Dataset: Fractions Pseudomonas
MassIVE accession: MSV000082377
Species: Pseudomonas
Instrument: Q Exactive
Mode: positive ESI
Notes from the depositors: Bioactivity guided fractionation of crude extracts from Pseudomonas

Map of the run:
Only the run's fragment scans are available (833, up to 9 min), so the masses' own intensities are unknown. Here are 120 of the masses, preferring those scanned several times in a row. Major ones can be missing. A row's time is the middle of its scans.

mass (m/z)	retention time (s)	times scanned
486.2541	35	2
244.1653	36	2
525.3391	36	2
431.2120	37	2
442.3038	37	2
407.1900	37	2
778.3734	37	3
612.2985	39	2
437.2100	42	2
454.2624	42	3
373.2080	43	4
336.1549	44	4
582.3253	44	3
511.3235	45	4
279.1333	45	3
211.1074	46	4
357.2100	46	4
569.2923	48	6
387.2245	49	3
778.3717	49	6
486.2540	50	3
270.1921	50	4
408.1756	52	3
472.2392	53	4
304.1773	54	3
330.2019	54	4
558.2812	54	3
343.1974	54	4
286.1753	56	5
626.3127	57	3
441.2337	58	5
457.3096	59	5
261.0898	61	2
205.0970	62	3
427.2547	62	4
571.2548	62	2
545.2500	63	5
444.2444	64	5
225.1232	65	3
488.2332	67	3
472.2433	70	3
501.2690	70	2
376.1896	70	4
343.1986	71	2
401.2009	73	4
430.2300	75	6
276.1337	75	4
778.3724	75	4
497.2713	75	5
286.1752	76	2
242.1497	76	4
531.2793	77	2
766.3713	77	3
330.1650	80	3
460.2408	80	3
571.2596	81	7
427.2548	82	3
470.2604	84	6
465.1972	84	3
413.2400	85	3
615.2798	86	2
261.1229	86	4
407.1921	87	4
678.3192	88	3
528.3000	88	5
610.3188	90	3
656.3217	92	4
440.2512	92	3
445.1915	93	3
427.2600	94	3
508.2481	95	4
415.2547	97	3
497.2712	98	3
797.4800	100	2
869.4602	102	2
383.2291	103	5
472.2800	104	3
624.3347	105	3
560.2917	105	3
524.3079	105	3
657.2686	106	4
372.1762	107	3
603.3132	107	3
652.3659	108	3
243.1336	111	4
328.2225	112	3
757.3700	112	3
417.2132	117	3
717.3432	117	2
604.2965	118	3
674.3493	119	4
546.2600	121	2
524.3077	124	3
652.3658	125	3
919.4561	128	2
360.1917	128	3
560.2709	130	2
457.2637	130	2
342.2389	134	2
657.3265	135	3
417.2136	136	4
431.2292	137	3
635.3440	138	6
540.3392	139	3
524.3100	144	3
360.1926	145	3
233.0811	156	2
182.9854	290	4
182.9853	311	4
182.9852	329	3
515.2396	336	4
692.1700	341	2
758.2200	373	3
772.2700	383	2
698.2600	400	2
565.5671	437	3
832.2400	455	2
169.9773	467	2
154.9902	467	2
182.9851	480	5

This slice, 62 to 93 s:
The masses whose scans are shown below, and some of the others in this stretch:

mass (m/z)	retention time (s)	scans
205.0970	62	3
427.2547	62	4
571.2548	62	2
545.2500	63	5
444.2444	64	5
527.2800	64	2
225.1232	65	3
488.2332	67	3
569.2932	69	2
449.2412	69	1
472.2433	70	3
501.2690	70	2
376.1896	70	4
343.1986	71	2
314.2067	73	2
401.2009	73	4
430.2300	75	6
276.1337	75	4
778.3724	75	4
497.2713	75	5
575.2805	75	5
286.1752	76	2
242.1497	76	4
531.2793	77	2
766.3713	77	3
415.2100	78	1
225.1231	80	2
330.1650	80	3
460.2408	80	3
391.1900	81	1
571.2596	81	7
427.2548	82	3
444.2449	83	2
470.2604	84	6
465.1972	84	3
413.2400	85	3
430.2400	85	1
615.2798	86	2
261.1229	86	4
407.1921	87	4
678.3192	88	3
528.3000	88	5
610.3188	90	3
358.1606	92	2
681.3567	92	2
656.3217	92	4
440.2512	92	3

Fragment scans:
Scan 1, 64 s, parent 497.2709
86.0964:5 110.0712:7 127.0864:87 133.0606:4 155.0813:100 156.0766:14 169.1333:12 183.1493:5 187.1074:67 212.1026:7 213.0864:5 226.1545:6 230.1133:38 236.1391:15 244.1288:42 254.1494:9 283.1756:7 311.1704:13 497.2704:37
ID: [M+H]+ of C22H36N6O7; probably CC(NC(=O)C1CCCN1C(=O)CNC(=O)C(NC(=O)C1CCCN1C(=O)CN)C(C)C)C(=O)O or a near isomer. Likely class: Polypeptides.
Peaks: 86.0964: C5H12N+; 110.0712: C5H8N3+; 127.0864: C6H11N2O+; 133.0606: C4H9N2O3+; 155.0813: C7H11N2O2+; 156.0766: C6H10N3O2+; 169.1333: C9H17N2O+; 183.1493: C10H19N2O+; 187.1074: C8H15N2O3+; 212.1026: C9H14N3O3+; 226.1545: C11H20N3O2+; 230.1133: C9H16N3O4+; 236.1391: C12H18N3O2+; 244.1288: C10H18N3O4+; 254.1494: C12H20N3O3+; 311.1704: C14H23N4O4+; 497.2704: precursor

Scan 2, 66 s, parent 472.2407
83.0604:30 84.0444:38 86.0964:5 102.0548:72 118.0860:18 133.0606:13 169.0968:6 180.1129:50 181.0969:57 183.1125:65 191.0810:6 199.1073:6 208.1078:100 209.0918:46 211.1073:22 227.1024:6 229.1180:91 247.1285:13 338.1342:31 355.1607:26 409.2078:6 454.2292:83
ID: Likely formula C20H33N5O8 ([M+H]+, ion C20H34N5O8+).
Peaks: 83.0604: C4H7N2+; 84.0444: C4H6NO+; 86.0964: C5H12N+; 102.0548: C4H8NO2+; 118.0860: C5H12NO2+; 133.0606: C4H9N2O3+; 169.0968: C8H13N2O2+; 180.1129: C9H14N3O+; 181.0969: C9H13N2O2+; 183.1125: C9H15N2O2+; 191.0810: C10H11N2O2+; 199.1073: C9H15N2O3+; 208.1078: C10H14N3O2+; 209.0918: C10H13N2O3+; 211.1073: C10H15N2O3+; 227.1024: C10H15N2O4+; 229.1180: C10H17N2O4+; 247.1285: C10H19N2O5+; 338.1342: C15H20N3O6+; 355.1607: C15H23N4O6+; 409.2078: C19H29N4O6+ loss of CH5NO2; 454.2292: C20H32N5O7+ loss of H2O
Chance of each structure for C20H33N5O8 [M+H]+: CC(C)C(NC(=O)C(CCC(=O)O)NC(=O)C1CCCN1C(=O)C(N)CCC(N)=O)C(=O)O (in silico) (0.13); CC(C)C(NC(=O)C(CCC(=O)O)NC(=O)C(CCC(N)=O)NC(=O)C1CCCN1)C(=O)O (in silico) (0.03); none of these (0.84)

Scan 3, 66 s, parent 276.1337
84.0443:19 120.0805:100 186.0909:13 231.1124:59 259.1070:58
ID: Ion formula C14H18N3O3+; adduct and structure open.
Peaks: 84.0443: C4H6NO+; 120.0805: C8H10N+; 186.0909: C12H12NO+ loss of C2H6N2O2; 231.1124: C13H15N2O2+ loss of CH3NO; 259.1070: C14H15N2O3+ loss of NH3

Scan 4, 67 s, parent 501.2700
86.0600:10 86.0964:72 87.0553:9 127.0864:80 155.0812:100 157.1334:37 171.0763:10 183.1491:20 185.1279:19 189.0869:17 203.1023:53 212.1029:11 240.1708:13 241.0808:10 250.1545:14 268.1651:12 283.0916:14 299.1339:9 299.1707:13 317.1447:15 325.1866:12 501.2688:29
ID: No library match. Tentative formulas, best first: C26H37N4O6+ 0.17. Low-mass fragments fit 87.0553 C3H7N2O+, 86.0964 C5H12N+, 86.0600 C4H8NO+.

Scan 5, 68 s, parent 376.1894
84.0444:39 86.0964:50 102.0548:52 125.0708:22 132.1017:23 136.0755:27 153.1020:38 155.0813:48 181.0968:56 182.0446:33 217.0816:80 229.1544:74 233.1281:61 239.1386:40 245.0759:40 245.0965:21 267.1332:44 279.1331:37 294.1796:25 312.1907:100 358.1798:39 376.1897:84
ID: Tentative composition C16H30N3O5S+.
Peaks: 84.0444: C4H6NO+; 86.0964: C5H12N+; 102.0548: C4H8NO2+; 125.0708: C6H9N2O+; 132.1017: C6H14NO2+; 136.0755: C8H10NO+; 153.1020: C8H13N2O+; 155.0813: C7H11N2O2+; 181.0968: C9H13N2O2+; 182.0446: C8H8NO4+; 217.0816: C8H13N2O5+; 229.1544: C11H21N2O3+; 233.1281: C13H17N2O2+; 239.1386: C12H19N2O3+; 245.0759: C13H13N2OS+; 245.0965: C10H17N2O3S+; 267.1332: C13H19N2O4+; 279.1331: C14H19N2O4+; 294.1796: C15H24N3O3+; 312.1907: C15H26N3O4+ loss of CH4OS; 358.1798: C16H28N3O4S+ loss of H2O; 376.1897: precursor

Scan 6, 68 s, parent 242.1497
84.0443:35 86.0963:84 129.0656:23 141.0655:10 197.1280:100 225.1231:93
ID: [M+H]+ of C11H19N3O3; a weak lead is CC(C)CC1NC(=O)C(CCC(N)=O)NC1=O or something close to it.
Peaks: 84.0443: C4H6NO+; 86.0963: C5H12N+; 129.0656: C5H9N2O2+; 141.0655: C6H9N2O2+; 197.1280: C10H17N2O2+ loss of CH3NO; 225.1231: C11H17N2O3+ loss of NH3

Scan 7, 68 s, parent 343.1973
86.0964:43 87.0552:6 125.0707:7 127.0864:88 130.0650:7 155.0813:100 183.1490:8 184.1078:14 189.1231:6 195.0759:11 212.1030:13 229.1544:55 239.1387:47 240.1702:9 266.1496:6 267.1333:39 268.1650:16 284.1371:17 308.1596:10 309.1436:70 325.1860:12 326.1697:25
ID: Tentative composition C15H27N4O5+. This scan alone may not settle the call.
Peaks: 86.0964: C5H12N+; 87.0552: C3H7N2O+; 125.0707: C6H9N2O+; 127.0864: C6H11N2O+; 130.0650: C9H8N+; 155.0813: C7H11N2O2+; 183.1490: C10H19N2O+; 184.1078: C8H14N3O2+; 189.1231: C8H17N2O3+; 195.0759: C9H11N2O3+; 212.1030: C9H14N3O3+; 229.1544: C11H21N2O3+; 239.1387: C12H19N2O3+; 240.1702: C12H22N3O2+; 266.1496: C13H20N3O3+ loss of C2H7NO2; 267.1333: C13H19N2O4+ loss of C2H8N2O; 268.1650: C13H22N3O3+ loss of C2H5NO2; 308.1596: C15H22N3O4+ loss of H2O + NH3; 325.1860: C15H25N4O4+ loss of H2O; 326.1697: C15H24N3O5+ loss of NH3

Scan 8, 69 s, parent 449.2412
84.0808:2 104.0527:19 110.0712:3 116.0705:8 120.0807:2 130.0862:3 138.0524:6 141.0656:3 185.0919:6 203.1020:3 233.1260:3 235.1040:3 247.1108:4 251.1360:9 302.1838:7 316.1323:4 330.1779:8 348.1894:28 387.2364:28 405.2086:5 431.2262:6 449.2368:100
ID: Likely formula C20H34N4O6 ([M+Na]+, ion C20H34N4NaO6+).
Peaks: 84.0808: C5H10N+; 110.0712: C5H8N3+; 116.0705: C5H10NO2+; 120.0807: C8H10N+; 130.0862: C6H12NO2+; 138.0524: C5H9NNaO2+; 141.0656: C6H9N2O2+; 185.0919: C8H13N2O3+; 203.1020: C8H15N2O4+; 233.1260: C11H18N2NaO2+; 247.1108: C18H15O+; 330.1779: C16H25N3NaO3+; 387.2364: C19H32N4NaO3+ loss of CH2O3; 405.2086: C18H30N4NaO5+ loss of C2H4O; 431.2262: C20H32N4NaO5+ loss of H2O; 449.2368: precursor

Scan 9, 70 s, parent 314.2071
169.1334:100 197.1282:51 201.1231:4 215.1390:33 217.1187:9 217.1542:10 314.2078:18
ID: [M+H]+ of C15H27N3O4; probably Pro-Val-Val, CC(C)C(NC(=O)C(NC(=O)C1CCCN1)C(C)C)C(=O)O or a near isomer.
Peaks: 169.1334: C9H17N2O+; 197.1282: C10H17N2O2+; 201.1231: C9H17N2O3+; 215.1390: C10H19N2O3+ loss of C5H9NO; 217.1187: C9H17N2O4+ loss of C6H11N; 217.1542: C10H21N2O3+ loss of C5H7NO; 314.2078: precursor

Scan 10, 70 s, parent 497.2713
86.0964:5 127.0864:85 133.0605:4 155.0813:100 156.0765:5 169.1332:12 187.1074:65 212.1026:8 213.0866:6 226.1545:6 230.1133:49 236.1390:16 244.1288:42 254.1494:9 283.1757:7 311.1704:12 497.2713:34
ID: [M+H]+ of C22H36N6O7; probably CC(NC(=O)C1CCCN1C(=O)CNC(=O)C(NC(=O)C1CCCN1C(=O)CN)C(C)C)C(=O)O or a near isomer.
Peaks: 86.0964: C5H12N+; 127.0864: C6H11N2O+; 133.0605: C4H9N2O3+; 155.0813: C7H11N2O2+; 156.0765: C6H10N3O2+; 169.1332: C9H17N2O+; 187.1074: C8H15N2O3+; 212.1026: C9H14N3O3+; 226.1545: C11H20N3O2+; 230.1133: C9H16N3O4+; 236.1390: C12H18N3O2+; 244.1288: C10H18N3O4+; 254.1494: C12H20N3O3+; 311.1704: C14H23N4O4+; 497.2713: precursor

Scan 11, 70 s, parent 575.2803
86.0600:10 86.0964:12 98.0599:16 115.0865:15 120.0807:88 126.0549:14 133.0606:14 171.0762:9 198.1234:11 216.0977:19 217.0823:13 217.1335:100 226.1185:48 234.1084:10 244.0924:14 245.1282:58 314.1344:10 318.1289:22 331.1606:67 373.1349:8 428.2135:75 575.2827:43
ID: [M+H]+ of C27H38N6O8; probably NC(=O)CCC(NC(=O)C1CCCN1C(=O)C1CCCN1C(=O)C(N)Cc1ccccc1)C(=O)NC(CO)C(=O)O or a near isomer.
Peaks: 86.0600: C4H8NO+; 86.0964: C5H12N+; 98.0599: C5H8NO+; 115.0865: C5H11N2O+; 120.0807: C8H10N+; 126.0549: C6H8NO2+; 133.0606: C4H9N2O3+; 171.0762: C7H11N2O3+; 198.1234: C9H16N3O2+; 216.0977: C8H14N3O4+; 217.1335: C13H17N2O+; 226.1185: C10H16N3O3+; 234.1084: C8H16N3O5+; 244.0924: C9H14N3O5+; 245.1282: C14H17N2O2+; 314.1344: C13H20N3O6+; 318.1289: C12H20N3O7+; 331.1606: C13H23N4O6+; 373.1349: C14H21N4O8+; 428.2135: C18H30N5O7+; 575.2827: precursor

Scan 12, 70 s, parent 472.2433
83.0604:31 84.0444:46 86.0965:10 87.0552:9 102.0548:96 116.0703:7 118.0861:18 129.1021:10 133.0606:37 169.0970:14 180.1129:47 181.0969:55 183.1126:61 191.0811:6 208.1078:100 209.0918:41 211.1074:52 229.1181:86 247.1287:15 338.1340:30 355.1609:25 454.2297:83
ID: Tentative composition C20H34N5O8+. This scan alone may not settle the call.
Peaks: 83.0604: C4H7N2+; 84.0444: C4H6NO+; 86.0965: C5H12N+; 87.0552: C3H7N2O+; 102.0548: C4H8NO2+; 116.0703: C5H10NO2+; 118.0861: C5H12NO2+; 129.1021: C6H13N2O+; 133.0606: C4H9N2O3+; 169.0970: C8H13N2O2+; 180.1129: C9H14N3O+; 181.0969: C9H13N2O2+; 183.1126: C9H15N2O2+; 191.0811: C10H11N2O2+; 208.1078: C10H14N3O2+; 209.0918: C10H13N2O3+; 211.1074: C10H15N2O3+; 229.1181: C10H17N2O4+; 247.1287: C10H19N2O5+; 338.1340: C15H20N3O6+; 355.1609: C15H23N4O6+; 454.2297: C20H32N5O7+ loss of H2O

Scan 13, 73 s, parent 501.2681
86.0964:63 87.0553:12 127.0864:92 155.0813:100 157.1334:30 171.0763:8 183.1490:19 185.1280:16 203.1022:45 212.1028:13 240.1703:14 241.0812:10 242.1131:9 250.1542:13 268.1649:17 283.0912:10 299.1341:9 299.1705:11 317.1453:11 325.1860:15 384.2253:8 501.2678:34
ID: Tentative composition C21H37N6O8+. Another ion of the same compound would help confirm this.
Peaks: 86.0964: C5H12N+; 87.0553: C3H7N2O+; 127.0864: C6H11N2O+; 155.0813: C7H11N2O2+; 157.1334: C8H17N2O+; 171.0763: C7H11N2O3+; 183.1490: C10H19N2O+; 185.1280: C9H17N2O2+; 212.1028: C9H14N3O3+; 240.1703: C12H22N3O2+; 242.1131: C10H16N3O4+; 250.1542: C13H20N3O2+; 268.1649: C13H22N3O3+; 283.0912: C12H15N2O6+; 299.1341: C12H19N4O5+; 317.1453: C12H21N4O6+; 384.2253: C17H30N5O5+; 501.2678: precursor

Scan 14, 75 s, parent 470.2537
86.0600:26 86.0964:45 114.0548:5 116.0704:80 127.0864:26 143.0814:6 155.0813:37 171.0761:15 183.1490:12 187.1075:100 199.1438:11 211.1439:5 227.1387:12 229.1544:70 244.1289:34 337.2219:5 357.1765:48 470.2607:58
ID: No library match. No formula scored well. Low-mass fragments fit 116.0704 C5H10NO2+, 86.0964 C5H12N+, 86.0600 C4H8NO+.

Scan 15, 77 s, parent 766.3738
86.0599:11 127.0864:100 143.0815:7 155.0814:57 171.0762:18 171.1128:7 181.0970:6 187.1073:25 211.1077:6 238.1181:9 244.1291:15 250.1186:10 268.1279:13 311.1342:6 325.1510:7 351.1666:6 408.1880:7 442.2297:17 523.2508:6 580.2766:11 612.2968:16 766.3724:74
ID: Likely formula C33H51N9O12 ([M+H]+, ion C33H52N9O12+).
Peaks: 86.0599: C4H8NO+; 127.0864: C6H11N2O+; 143.0815: C6H11N2O2+; 155.0814: C7H11N2O2+; 171.0762: C7H11N2O3+; 171.1128: C8H15N2O2+; 181.0970: C9H13N2O2+; 187.1073: C8H15N2O3+; 211.1077: C10H15N2O3+; 238.1181: C11H16N3O3+; 250.1186: C12H16N3O3+; 766.3724: precursor

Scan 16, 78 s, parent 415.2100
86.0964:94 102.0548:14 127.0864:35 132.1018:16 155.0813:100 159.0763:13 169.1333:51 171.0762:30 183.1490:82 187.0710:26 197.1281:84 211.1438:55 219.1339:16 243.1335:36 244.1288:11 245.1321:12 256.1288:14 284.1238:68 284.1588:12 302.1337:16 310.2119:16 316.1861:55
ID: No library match. Tentative formulas, best first: C19H31N2O8+ 0.13. Low-mass fragments fit 102.0548 C4H8NO2+, 86.0964 C5H12N+.

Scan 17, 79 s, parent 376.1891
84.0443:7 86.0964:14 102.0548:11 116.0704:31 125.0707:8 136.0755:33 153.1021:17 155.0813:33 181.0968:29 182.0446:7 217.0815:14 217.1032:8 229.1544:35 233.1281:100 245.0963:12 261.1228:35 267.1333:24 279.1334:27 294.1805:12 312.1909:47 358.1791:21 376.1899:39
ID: Tentative composition C16H30N3O5S+.
Peaks: 84.0443: C4H6NO+; 86.0964: C5H12N+; 102.0548: C4H8NO2+; 116.0704: C5H10NO2+; 125.0707: C6H9N2O+; 136.0755: C8H10NO+; 153.1021: C8H13N2O+; 155.0813: C7H11N2O2+; 181.0968: C9H13N2O2+; 182.0446: C8H8NO4+; 217.0815: C8H13N2O5+; 217.1032: C14H17S+; 229.1544: C11H21N2O3+; 233.1281: C13H17N2O2+; 245.0963: C10H17N2O3S+; 261.1228: C14H17N2O3+; 267.1333: C13H19N2O4+; 279.1334: C14H19N2O4+; 294.1805: C15H24N3O3+; 312.1909: C15H26N3O4+ loss of CH4OS; 358.1791: C16H28N3O4S+ loss of H2O; 376.1899: precursor

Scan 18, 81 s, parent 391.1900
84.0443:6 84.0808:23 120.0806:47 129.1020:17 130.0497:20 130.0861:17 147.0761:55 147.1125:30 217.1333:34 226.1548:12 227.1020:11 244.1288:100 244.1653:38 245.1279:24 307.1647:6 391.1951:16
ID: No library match. Tentative formulas, best first: C17H31N2O6S+ 0.08. Low-mass fragments fit 130.0497 C5H8NO3+, 120.0806 C8H10N+, 84.0808 C5H10N+, 84.0443 C4H6NO+.

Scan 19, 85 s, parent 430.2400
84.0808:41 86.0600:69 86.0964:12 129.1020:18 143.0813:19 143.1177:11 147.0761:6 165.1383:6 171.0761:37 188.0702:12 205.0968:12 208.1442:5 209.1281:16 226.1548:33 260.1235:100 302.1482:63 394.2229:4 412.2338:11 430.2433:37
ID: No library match. No formula scored well. Low-mass fragments fit 165.1383 C10H17N2+, 86.0964 C5H12N+, 86.0600 C4H8NO+, 84.0808 C5H10N+.

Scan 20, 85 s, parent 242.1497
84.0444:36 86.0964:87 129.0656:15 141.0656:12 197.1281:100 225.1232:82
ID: [M+H]+ of C11H19N3O3; a weak lead is CC(C)CC1NC(=O)C(CCC(N)=O)NC1=O or something close to it. Likely class: Carboxylic acids and derivatives.
Peaks: 84.0444: C4H6NO+; 86.0964: C5H12N+; 129.0656: C5H9N2O2+; 141.0656: C6H9N2O2+; 197.1281: C10H17N2O2+ loss of CH3NO; 225.1232: C11H17N2O3+ loss of NH3

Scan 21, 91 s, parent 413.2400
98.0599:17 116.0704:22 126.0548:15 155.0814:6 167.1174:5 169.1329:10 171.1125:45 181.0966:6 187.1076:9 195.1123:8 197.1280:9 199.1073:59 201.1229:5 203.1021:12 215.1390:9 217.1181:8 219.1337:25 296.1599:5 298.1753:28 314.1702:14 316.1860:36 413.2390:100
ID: Likely formula C19H32N4O6 ([M+H]+, ion C19H33N4O6+). Likely class: Polypeptides.
Peaks: 98.0599: C5H8NO+; 116.0704: C5H10NO2+; 126.0548: C6H8NO2+; 155.0814: C7H11N2O2+; 167.1174: C9H15N2O+; 169.1329: C9H17N2O+; 171.1125: C8H15N2O2+; 181.0966: C9H13N2O2+; 187.1076: C8H15N2O3+; 195.1123: C10H15N2O2+; 197.1280: C10H17N2O2+; 199.1073: C9H15N2O3+; 201.1229: C9H17N2O3+; 203.1021: C8H15N2O4+; 215.1390: C10H19N2O3+; 217.1181: C9H17N2O4+; 219.1337: C9H19N2O4+; 296.1599: C14H22N3O4+; 298.1753: C14H24N3O4+; 314.1702: C14H24N3O5+ loss of C5H9NO; 316.1860: C14H26N3O5+ loss of C5H7NO; 413.2390: precursor
Chance of each structure for C19H32N4O6 [M+H]+: CC(C)C(NC(=O)C(NC(=O)C1CCCN1C(=O)C1CCCN1)C(C)O)C(=O)O (in silico) (0.22); none of these (0.78)

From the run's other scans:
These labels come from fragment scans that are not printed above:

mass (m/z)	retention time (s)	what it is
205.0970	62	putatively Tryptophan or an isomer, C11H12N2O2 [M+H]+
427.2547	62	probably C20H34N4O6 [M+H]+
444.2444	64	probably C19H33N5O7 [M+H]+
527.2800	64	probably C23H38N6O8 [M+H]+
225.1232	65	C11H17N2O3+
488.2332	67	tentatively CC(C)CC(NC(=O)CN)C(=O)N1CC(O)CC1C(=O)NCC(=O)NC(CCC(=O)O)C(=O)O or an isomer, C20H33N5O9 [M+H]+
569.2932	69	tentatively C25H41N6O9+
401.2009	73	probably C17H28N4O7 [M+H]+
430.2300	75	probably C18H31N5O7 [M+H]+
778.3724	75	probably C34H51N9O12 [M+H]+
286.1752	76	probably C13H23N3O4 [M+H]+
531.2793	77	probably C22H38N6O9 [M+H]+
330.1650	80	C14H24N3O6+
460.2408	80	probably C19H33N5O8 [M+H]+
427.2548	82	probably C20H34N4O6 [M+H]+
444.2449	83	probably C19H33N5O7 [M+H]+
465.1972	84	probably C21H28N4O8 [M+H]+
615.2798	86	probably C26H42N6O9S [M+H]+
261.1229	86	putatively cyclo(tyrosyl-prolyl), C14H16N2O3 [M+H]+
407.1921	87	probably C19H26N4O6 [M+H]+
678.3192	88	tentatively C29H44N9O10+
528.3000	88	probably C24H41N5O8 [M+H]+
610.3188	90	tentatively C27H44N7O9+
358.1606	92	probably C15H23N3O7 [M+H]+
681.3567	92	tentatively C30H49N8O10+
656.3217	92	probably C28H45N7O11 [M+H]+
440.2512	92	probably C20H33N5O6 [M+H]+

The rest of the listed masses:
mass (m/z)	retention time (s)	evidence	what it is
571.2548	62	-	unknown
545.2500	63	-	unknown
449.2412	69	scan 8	probably C20H34N4O6 [M+Na]+
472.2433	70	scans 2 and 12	probably C20H33N5O8 [M+H]+
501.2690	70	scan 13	tentatively C21H37N6O8+
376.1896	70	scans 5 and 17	tentatively C16H30N3O5S+
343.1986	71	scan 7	tentatively C15H27N4O5+
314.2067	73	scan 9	likely Pro-Val-Val or an isomer, C15H27N3O4 [M+H]+
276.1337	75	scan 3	C14H18N3O3+
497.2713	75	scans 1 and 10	likely CC(NC(=O)C1CCCN1C(=O)CNC(=O)C(NC(=O)C1CCCN1C(=O)CN)C(C)C)C(=O)O or an isomer, C22H36N6O7 [M+H]+
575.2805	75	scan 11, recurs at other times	likely NC(=O)CCC(NC(=O)C1CCCN1C(=O)C1CCCN1C(=O)C(N)Cc1ccccc1)C(=O)NC(CO)C(=O)O or an isomer, C27H38N6O8 [M+H]+ (perhaps background, or a peak's tail)
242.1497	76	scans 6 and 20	tentatively CC(C)CC1NC(=O)C(CCC(N)=O)NC1=O or an isomer, C11H19N3O3 [M+H]+
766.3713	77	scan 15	probably C33H51N9O12 [M+H]+
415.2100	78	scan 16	unknown
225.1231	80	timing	probably [M+H-NH3]+ of the molecule that gives 242.1497 (tentatively CC(C)CC1NC(=O)C(CCC(N)=O)NC1=O or an isomer)
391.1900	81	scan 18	unknown
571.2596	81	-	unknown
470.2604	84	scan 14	unknown
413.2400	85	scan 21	probably C19H32N4O6 [M+H]+
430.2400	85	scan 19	unknown

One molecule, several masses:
- At 76 s, 2 masses probably come from one molecule, tentatively CC(C)CC1NC(=O)C(CCC(N)=O)NC1=O or an isomer (C11H19N3O3): 242.1497 [M+H]+ and 225.1231 [M+H-NH3]+.